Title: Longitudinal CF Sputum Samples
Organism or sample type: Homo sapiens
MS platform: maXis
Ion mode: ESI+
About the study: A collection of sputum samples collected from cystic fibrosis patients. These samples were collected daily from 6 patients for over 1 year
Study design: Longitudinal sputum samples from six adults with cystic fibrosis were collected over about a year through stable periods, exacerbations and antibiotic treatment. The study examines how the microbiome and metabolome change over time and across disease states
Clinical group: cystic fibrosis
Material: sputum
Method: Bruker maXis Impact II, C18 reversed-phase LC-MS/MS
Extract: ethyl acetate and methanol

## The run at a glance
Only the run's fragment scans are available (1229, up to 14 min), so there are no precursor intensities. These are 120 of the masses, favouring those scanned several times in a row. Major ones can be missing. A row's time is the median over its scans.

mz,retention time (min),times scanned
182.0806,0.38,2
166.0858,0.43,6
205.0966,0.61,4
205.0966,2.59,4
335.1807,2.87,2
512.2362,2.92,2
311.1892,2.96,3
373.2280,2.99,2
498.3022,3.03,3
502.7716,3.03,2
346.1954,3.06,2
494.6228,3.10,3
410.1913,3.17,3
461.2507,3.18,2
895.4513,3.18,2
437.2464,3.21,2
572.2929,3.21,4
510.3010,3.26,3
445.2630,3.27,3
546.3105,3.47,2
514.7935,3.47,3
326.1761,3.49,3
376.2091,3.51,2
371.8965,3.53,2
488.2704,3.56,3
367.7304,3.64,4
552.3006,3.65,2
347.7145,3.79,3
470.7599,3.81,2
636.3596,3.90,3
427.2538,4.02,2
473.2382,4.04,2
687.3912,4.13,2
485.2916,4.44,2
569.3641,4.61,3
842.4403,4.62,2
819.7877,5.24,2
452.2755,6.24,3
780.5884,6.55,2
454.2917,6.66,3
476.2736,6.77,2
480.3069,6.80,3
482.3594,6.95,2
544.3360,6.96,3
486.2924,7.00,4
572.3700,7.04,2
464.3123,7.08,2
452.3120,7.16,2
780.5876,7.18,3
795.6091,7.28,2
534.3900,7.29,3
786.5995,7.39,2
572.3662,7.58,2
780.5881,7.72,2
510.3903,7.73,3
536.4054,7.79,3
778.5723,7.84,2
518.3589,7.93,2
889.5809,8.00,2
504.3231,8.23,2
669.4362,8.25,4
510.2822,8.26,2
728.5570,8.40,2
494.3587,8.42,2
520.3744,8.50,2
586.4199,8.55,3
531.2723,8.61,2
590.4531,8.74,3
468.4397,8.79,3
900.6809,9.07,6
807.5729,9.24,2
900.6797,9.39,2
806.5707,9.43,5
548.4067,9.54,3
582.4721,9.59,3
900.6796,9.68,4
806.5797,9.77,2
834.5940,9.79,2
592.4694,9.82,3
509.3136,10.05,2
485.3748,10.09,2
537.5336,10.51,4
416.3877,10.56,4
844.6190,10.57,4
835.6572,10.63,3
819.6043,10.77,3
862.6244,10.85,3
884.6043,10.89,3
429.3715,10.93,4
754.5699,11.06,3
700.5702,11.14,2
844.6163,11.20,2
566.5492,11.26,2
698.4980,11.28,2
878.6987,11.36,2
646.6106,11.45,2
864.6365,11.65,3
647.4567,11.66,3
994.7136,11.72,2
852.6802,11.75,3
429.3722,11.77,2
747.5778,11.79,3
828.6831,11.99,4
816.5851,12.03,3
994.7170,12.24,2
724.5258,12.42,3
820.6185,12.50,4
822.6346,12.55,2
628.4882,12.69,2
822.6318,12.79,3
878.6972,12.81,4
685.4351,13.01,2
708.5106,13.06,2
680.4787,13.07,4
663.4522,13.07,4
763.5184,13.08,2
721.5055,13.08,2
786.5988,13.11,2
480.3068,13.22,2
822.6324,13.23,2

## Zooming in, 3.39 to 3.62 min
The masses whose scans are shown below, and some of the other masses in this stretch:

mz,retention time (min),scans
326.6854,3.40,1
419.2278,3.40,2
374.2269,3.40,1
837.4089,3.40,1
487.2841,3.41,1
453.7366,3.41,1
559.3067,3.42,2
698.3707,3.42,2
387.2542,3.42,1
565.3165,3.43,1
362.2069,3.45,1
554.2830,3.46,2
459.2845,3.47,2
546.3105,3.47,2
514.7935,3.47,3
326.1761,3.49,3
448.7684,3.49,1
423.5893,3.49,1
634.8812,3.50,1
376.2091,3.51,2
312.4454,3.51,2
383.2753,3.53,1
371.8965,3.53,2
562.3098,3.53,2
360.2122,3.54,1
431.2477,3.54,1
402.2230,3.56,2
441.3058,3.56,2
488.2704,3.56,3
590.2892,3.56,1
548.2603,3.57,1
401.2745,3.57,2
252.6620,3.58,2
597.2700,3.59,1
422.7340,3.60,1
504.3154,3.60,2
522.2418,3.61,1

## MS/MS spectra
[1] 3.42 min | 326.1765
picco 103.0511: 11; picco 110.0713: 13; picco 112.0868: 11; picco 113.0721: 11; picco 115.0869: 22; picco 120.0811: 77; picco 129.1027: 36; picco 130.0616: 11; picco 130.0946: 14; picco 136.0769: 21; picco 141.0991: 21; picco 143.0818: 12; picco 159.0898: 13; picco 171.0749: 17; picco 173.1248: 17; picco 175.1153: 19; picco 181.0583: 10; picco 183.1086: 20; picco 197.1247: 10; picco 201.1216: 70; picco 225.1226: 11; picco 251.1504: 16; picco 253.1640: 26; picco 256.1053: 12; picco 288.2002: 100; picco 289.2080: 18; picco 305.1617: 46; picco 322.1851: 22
Low-mass fragments fit 112.0868 C5H10N3+, 110.0713 C5H8N3+.

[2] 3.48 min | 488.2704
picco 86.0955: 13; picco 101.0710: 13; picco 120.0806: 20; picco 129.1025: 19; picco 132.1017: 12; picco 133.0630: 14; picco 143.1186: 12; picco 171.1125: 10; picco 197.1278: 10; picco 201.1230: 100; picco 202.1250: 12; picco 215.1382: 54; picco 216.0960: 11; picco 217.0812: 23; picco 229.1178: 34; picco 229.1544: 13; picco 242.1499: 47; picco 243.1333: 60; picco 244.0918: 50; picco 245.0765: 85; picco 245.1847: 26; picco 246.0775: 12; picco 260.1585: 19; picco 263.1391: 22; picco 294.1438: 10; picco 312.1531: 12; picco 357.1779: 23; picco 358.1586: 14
Likely formula C21H37N5O8 ([M+H]+, ion C21H38N5O8+). Estimated probability 0.89.
Peak assignments: 86.0955 = C5H12N+; 101.0710 = C4H9N2O+; 120.0806 = C8H10N+; 129.1025 = C6H13N2O+; 132.1017 = C6H14NO2+; 133.0630 = C7H7N3+•; 171.1125 = C8H15N2O2+; 197.1278 = C10H17N2O2+; 201.1230 = C9H17N2O3+; 215.1382 = C10H19N2O3+; 217.0812 = C8H13N2O5+; 229.1178 = C10H17N2O4+; 229.1544 = C11H21N2O3+; 242.1499 = C11H20N3O3+; 243.1333 = C11H19N2O4+; 244.0918 = C9H14N3O5+; 245.0765 = C9H13N2O6+; 245.1847 = C12H25N2O3+; 263.1391 = C14H19N2O3+; 294.1438 = C14H20N3O4+; 358.1586 = C15H24N3O7+

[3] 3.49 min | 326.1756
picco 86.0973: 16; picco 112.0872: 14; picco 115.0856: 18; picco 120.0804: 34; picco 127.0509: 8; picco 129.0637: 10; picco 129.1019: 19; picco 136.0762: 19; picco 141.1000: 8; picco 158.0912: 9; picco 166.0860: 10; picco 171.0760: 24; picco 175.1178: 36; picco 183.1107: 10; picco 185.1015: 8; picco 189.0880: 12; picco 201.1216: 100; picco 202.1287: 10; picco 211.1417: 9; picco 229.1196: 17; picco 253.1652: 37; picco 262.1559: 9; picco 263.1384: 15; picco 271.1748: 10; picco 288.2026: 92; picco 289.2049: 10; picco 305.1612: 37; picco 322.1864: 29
Low-mass fragments fit 166.0860 C9H12NO2+, 129.1019 C6H13N2O+, 120.0804 C8H10N+.

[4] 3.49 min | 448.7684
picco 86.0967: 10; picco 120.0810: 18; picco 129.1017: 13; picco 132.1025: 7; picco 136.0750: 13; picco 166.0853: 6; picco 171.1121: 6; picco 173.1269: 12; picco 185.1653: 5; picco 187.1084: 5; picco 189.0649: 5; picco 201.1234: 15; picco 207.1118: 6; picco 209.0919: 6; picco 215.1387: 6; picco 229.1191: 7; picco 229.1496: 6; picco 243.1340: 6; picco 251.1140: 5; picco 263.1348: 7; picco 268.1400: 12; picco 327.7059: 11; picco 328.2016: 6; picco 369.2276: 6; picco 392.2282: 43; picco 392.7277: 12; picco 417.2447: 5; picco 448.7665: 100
Low-mass fragments fit 171.1121 C8H15N2O2+, 136.0750 C8H10NO+, 129.1017 C6H13N2O+, 86.0967 C5H12N+.

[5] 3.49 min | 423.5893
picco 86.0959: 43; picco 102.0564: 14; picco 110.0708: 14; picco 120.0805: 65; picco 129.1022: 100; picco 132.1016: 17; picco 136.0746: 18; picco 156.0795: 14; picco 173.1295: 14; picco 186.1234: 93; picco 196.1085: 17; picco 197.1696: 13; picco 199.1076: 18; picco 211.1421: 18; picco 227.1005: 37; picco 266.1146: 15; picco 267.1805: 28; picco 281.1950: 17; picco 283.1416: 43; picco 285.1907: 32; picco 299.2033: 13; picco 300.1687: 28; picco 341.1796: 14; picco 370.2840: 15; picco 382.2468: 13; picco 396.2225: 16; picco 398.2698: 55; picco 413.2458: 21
Low-mass fragments fit 132.1016 C6H14NO2+, 129.1022 C6H13N2O+, 120.0805 C8H10N+, 110.0708 C5H8N3+, 86.0959 C5H12N+.

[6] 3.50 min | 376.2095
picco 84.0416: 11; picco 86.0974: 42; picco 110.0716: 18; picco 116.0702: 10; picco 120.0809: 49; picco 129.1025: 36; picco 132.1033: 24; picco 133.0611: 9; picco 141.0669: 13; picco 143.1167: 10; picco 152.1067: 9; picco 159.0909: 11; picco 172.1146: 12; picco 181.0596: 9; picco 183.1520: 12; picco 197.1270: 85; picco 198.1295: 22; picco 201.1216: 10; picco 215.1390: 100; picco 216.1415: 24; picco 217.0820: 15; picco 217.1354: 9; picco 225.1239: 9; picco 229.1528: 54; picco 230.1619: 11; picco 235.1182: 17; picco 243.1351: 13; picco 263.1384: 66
Low-mass fragments fit 159.0909 C10H11N2+, 152.1067 C9H14NO+, 120.0809 C8H10N+, 116.0702 C5H10NO2+.

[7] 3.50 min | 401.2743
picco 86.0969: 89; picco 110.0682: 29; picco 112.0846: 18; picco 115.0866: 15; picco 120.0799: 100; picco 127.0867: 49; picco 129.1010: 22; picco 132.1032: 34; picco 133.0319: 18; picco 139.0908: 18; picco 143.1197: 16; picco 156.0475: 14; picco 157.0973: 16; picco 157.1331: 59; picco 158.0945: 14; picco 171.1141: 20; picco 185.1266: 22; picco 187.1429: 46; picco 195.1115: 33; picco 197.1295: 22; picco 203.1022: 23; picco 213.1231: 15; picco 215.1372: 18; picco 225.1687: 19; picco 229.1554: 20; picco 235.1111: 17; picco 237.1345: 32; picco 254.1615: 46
Low-mass fragments fit 157.1331 C8H17N2O+, 127.0867 C6H11N2O+, 120.0799 C8H10N+, 115.0866 C5H11N2O+.

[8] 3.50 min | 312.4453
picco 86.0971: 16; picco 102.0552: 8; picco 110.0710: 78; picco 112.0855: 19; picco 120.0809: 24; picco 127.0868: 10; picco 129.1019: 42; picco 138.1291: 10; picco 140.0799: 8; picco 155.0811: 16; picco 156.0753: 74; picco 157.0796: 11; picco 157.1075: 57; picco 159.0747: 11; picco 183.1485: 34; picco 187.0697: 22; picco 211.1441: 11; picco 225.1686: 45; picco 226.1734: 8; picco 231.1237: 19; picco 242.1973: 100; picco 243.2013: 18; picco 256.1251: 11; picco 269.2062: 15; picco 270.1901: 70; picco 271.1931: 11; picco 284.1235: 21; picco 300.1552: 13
Low-mass fragments fit 110.0710 C5H8N3+.

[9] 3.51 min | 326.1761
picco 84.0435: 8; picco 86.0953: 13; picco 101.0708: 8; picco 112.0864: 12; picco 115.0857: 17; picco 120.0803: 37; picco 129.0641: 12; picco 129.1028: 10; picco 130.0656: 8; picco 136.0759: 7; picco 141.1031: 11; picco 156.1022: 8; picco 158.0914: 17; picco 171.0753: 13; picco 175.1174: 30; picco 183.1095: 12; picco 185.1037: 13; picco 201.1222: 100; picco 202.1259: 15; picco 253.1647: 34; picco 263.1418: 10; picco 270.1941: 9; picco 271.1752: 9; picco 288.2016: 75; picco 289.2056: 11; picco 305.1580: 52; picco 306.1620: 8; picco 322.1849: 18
Low-mass fragments fit 120.0803 C8H10N+, 112.0864 C5H10N3+, 101.0708 C4H9N2O+.

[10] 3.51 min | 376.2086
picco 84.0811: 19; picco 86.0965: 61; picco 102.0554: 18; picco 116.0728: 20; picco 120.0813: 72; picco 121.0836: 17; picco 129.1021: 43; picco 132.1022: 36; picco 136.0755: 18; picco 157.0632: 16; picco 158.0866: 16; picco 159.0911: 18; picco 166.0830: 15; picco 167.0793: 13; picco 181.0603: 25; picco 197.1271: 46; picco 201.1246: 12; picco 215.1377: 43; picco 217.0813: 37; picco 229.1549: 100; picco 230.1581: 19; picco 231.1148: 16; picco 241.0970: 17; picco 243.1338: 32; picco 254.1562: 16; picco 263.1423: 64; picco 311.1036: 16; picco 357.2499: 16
Low-mass fragments fit 159.0911 C10H11N2+, 136.0755 C8H10NO+, 129.1021 C6H13N2O+, 86.0965 C5H12N+.

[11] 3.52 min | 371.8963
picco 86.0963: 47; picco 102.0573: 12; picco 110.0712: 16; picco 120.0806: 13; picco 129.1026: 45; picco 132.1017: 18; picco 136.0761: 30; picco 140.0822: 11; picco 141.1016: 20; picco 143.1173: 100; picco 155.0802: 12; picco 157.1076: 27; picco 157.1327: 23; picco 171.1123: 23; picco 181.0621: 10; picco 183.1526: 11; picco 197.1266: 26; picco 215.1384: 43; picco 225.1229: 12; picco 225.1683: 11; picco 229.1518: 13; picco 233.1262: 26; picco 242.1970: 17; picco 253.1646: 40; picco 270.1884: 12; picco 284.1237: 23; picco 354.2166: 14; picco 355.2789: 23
Low-mass fragments fit 171.1123 C8H15N2O2+, 157.1327 C8H17N2O+, 157.1076 C6H13N4O+, 143.1173 C7H15N2O+, 141.1016 C7H13N2O+, 132.1017 C6H14NO2+, 120.0806 C8H10N+, 110.0712 C5H8N3+, 86.0963 C5H12N+.

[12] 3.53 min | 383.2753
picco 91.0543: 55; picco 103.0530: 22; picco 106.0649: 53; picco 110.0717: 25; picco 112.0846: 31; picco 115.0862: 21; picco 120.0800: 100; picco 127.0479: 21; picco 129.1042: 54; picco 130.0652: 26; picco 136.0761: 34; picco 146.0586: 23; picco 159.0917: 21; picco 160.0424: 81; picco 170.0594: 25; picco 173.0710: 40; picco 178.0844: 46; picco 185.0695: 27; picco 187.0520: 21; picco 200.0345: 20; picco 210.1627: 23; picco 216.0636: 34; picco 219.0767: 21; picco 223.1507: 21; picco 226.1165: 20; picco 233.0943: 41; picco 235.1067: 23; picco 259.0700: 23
Low-mass fragments fit 159.0917 C10H11N2+, 130.0652 C9H8N+, 120.0800 C8H10N+, 115.0862 C5H11N2O+, 106.0649 C7H8N+, 91.0543 C7H7+.

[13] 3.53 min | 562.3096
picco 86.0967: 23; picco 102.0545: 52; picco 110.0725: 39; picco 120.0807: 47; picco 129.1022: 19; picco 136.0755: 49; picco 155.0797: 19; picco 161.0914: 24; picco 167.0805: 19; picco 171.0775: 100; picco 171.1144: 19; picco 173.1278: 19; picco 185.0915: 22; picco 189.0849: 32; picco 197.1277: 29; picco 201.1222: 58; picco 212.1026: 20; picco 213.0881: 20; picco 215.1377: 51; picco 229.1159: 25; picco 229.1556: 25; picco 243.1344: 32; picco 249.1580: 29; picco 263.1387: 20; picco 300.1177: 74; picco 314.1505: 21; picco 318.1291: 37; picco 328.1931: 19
Ion formula probably C24H44N5O10+. Estimated probability 0.72.
Peak assignments: 86.0967 = C5H12N+; 102.0545 = C4H8NO2+; 120.0807 = C8H10N+; 129.1022 = C6H13N2O+; 136.0755 = C8H10NO+; 155.0797 = C5H9N5O+•; 161.0914 = C6H13N2O3+; 167.0805 = C8H11N2O2+; 173.1278 = C8H17N2O2+; 185.0915 = C8H13N2O3+; 197.1277 = C10H17N2O2+; 201.1222 = C9H17N2O3+; 212.1026 = C9H14N3O3+; 213.0881 = C12H11N3O+•; 215.1377 = C10H19N2O3+; 229.1159 = C8H15N5O3+•; 263.1387 = C14H19N2O3+; 300.1177 = C12H18N3O6+; 318.1291 = C12H20N3O7+

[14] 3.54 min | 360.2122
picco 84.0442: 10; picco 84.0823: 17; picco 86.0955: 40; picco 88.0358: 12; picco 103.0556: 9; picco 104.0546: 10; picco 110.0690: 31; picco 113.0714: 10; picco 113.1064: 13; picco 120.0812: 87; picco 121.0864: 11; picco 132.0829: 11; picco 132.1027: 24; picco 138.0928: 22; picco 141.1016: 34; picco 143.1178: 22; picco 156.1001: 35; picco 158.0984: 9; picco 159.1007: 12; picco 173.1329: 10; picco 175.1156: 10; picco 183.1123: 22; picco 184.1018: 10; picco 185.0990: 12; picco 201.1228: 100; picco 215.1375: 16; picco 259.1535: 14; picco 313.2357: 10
Ion formula probably C16H30N3O6+. Estimated probability 0.55.
Candidates for C16H29N3O6 [M+H]+, with the chance of each: Asp-Ile-Leu, CCC(C)C(NC(=O)C(N)CC(=O)O)C(=O)NC(CC(C)C)C(=O)O 0.11; Asp-Leu-Leu, CC(C)CC(NC(=O)C(CC(C)C)NC(=O)C(N)CC(=O)O)C(=O)O 0.08; Asp-Ile-Ile, CCC(C)C(NC(=O)C(NC(=O)C(N)CC(=O)O)C(C)CC)C(=O)O 0.08; Leu-Asp-Leu, CC(C)CC(N)C(=O)NC(CC(=O)O)C(=O)NC(CC(C)C)C(=O)O 0.07; Asp-Leu-Ile, CCC(C)C(NC(=O)C(CC(C)C)NC(=O)C(N)CC(=O)O)C(=O)O 0.04; none of these 0.62
Peak assignments: 84.0442 = C4H6NO+; 86.0955 = C5H12N+; 113.0714 = C5H9N2O+; 113.1064 = C6H13N2+; 120.0812 = C8H10N+; 141.1016 = C7H13N2O+; 143.1178 = C7H15N2O+; 159.1007 = C8H15O3+; 173.1329 = C13H17+; 183.1123 = C9H15N2O2+; 201.1228 = C9H17N2O3+; 215.1375 = C10H19N2O3+; 259.1535 = C13H23O5+

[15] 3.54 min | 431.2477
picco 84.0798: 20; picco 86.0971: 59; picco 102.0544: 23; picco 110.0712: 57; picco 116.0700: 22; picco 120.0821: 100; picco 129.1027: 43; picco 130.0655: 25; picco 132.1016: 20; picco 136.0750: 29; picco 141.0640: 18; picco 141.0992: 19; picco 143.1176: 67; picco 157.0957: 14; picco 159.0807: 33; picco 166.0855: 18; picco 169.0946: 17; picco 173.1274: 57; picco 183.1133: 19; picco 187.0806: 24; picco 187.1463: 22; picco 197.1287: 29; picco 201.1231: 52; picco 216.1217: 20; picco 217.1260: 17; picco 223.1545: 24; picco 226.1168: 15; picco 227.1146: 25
Low-mass fragments fit 143.1176 C7H15N2O+, 136.0750 C8H10NO+, 132.1016 C6H14NO2+, 116.0700 C5H10NO2+, 110.0712 C5H8N3+, 102.0544 C4H8NO2+.

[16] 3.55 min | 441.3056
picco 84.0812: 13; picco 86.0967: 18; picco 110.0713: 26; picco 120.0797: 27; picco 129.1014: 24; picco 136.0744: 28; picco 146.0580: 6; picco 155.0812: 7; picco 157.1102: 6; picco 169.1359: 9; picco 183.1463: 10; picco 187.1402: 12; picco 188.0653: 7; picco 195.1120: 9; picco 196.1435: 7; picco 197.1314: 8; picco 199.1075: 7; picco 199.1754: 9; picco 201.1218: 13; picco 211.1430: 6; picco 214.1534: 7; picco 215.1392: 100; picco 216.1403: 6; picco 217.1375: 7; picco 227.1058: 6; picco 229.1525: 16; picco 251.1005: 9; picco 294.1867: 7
Ion formula probably C22H41N4O5+. A better scan would help confirm this. Estimated probability 0.72.
Peak assignments: 84.0812 = C5H10N+; 86.0967 = C5H12N+; 110.0713 = C5H8N3+; 120.0797 = C8H10N+; 129.1014 = C6H13N2O+; 136.0744 = C8H10NO+; 155.0812 = C7H11N2O2+; 188.0653 = C6H10N3O4+; 195.1120 = C10H15N2O2+; 196.1435 = C10H18N3O+; 197.1314 = C15H17+; 199.1075 = C9H15N2O3+; 201.1218 = C9H17N2O3+; 211.1430 = C11H19N2O2+; 214.1534 = C10H20N3O2+; 215.1392 = C10H19N2O3+; 227.1058 = C15H15O2+

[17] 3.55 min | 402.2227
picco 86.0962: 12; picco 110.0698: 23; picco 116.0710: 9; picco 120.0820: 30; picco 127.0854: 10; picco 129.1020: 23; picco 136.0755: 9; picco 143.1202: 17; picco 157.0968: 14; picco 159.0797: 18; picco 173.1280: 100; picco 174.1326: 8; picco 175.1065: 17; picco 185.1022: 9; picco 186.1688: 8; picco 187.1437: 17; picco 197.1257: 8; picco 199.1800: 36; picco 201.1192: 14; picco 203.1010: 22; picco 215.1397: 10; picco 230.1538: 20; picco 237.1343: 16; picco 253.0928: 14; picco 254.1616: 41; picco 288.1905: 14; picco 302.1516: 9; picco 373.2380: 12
Ion formula probably C18H32N3O7+. A better scan would help confirm this. Estimated probability 0.77.
Peak assignments: 86.0962 = C5H12N+; 116.0710 = C5H10NO2+; 127.0854 = C6H11N2O+; 129.1020 = C6H13N2O+; 136.0755 = C8H10NO+; 157.0968 = C7H13N2O2+; 159.0797 = C11H11O+; 173.1280 = C8H17N2O2+; 175.1065 = C7H15N2O3+; 187.1437 = C9H19N2O2+; 199.1800 = C11H23N2O+; 230.1538 = C15H20NO+; 237.1343 = C13H19NO3+•; 253.0928 = C12H15NO5+•; 254.1616 = C13H22N2O3+•; 288.1905 = C13H26N3O4+

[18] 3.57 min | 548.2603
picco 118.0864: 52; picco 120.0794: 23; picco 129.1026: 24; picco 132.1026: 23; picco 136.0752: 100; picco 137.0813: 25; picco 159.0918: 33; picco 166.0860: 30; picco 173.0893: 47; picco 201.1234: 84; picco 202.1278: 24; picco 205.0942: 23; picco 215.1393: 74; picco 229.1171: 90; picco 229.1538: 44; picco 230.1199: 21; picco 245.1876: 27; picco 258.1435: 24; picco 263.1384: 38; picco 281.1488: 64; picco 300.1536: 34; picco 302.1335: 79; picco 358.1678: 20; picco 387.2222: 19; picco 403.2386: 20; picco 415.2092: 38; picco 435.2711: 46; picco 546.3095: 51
Low-mass fragments fit 166.0860 C9H12NO2+, 136.0752 C8H10NO+.

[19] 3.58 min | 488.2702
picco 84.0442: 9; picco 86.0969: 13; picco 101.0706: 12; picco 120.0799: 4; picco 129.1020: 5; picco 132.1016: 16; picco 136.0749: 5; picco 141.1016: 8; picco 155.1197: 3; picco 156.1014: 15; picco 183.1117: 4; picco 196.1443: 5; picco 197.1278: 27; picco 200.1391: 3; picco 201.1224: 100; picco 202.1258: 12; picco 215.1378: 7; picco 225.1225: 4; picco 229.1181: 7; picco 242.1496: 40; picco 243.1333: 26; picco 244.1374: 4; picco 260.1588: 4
The ion is C21H38N5O8+. Estimated probability 0.94.
Peak assignments: 84.0442 = C4H6NO+; 86.0969 = C5H12N+; 101.0706 = C4H9N2O+; 120.0799 = C8H10N+; 129.1020 = C6H13N2O+; 132.1016 = C6H14NO2+; 136.0749 = C8H10NO+; 141.1016 = C7H13N2O+; 156.1014 = C8H14NO2+; 183.1117 = C9H15N2O2+; 196.1443 = C10H18N3O+; 197.1278 = C10H17N2O2+; 201.1224 = C9H17N2O3+; 215.1378 = C10H19N2O3+; 229.1181 = C10H17N2O4+; 242.1496 = C11H20N3O3+; 243.1333 = C11H19N2O4+

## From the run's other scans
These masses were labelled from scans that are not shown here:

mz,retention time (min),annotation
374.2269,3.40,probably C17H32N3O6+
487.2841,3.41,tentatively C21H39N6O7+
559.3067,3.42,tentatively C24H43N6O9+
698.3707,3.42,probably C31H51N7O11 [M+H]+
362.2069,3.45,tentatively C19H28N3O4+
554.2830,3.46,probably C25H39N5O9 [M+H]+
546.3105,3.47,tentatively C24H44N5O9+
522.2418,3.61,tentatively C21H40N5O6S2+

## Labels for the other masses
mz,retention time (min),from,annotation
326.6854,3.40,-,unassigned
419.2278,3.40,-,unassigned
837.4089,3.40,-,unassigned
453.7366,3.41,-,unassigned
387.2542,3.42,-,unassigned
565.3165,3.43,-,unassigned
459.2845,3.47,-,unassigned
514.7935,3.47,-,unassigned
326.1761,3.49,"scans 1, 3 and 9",unassigned
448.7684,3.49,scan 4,unassigned
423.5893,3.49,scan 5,unassigned
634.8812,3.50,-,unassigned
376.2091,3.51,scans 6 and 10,unassigned
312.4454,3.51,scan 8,unassigned
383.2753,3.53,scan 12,unassigned
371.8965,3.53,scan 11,unassigned
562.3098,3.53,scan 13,tentatively C24H44N5O10+
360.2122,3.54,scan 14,tentatively C16H30N3O6+
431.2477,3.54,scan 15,unassigned
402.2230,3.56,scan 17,tentatively C18H32N3O7+
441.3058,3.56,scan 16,tentatively C22H41N4O5+
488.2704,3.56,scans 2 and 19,probably C21H37N5O8 [M+H]+
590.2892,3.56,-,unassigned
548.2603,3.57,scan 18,unassigned
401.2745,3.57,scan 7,unassigned
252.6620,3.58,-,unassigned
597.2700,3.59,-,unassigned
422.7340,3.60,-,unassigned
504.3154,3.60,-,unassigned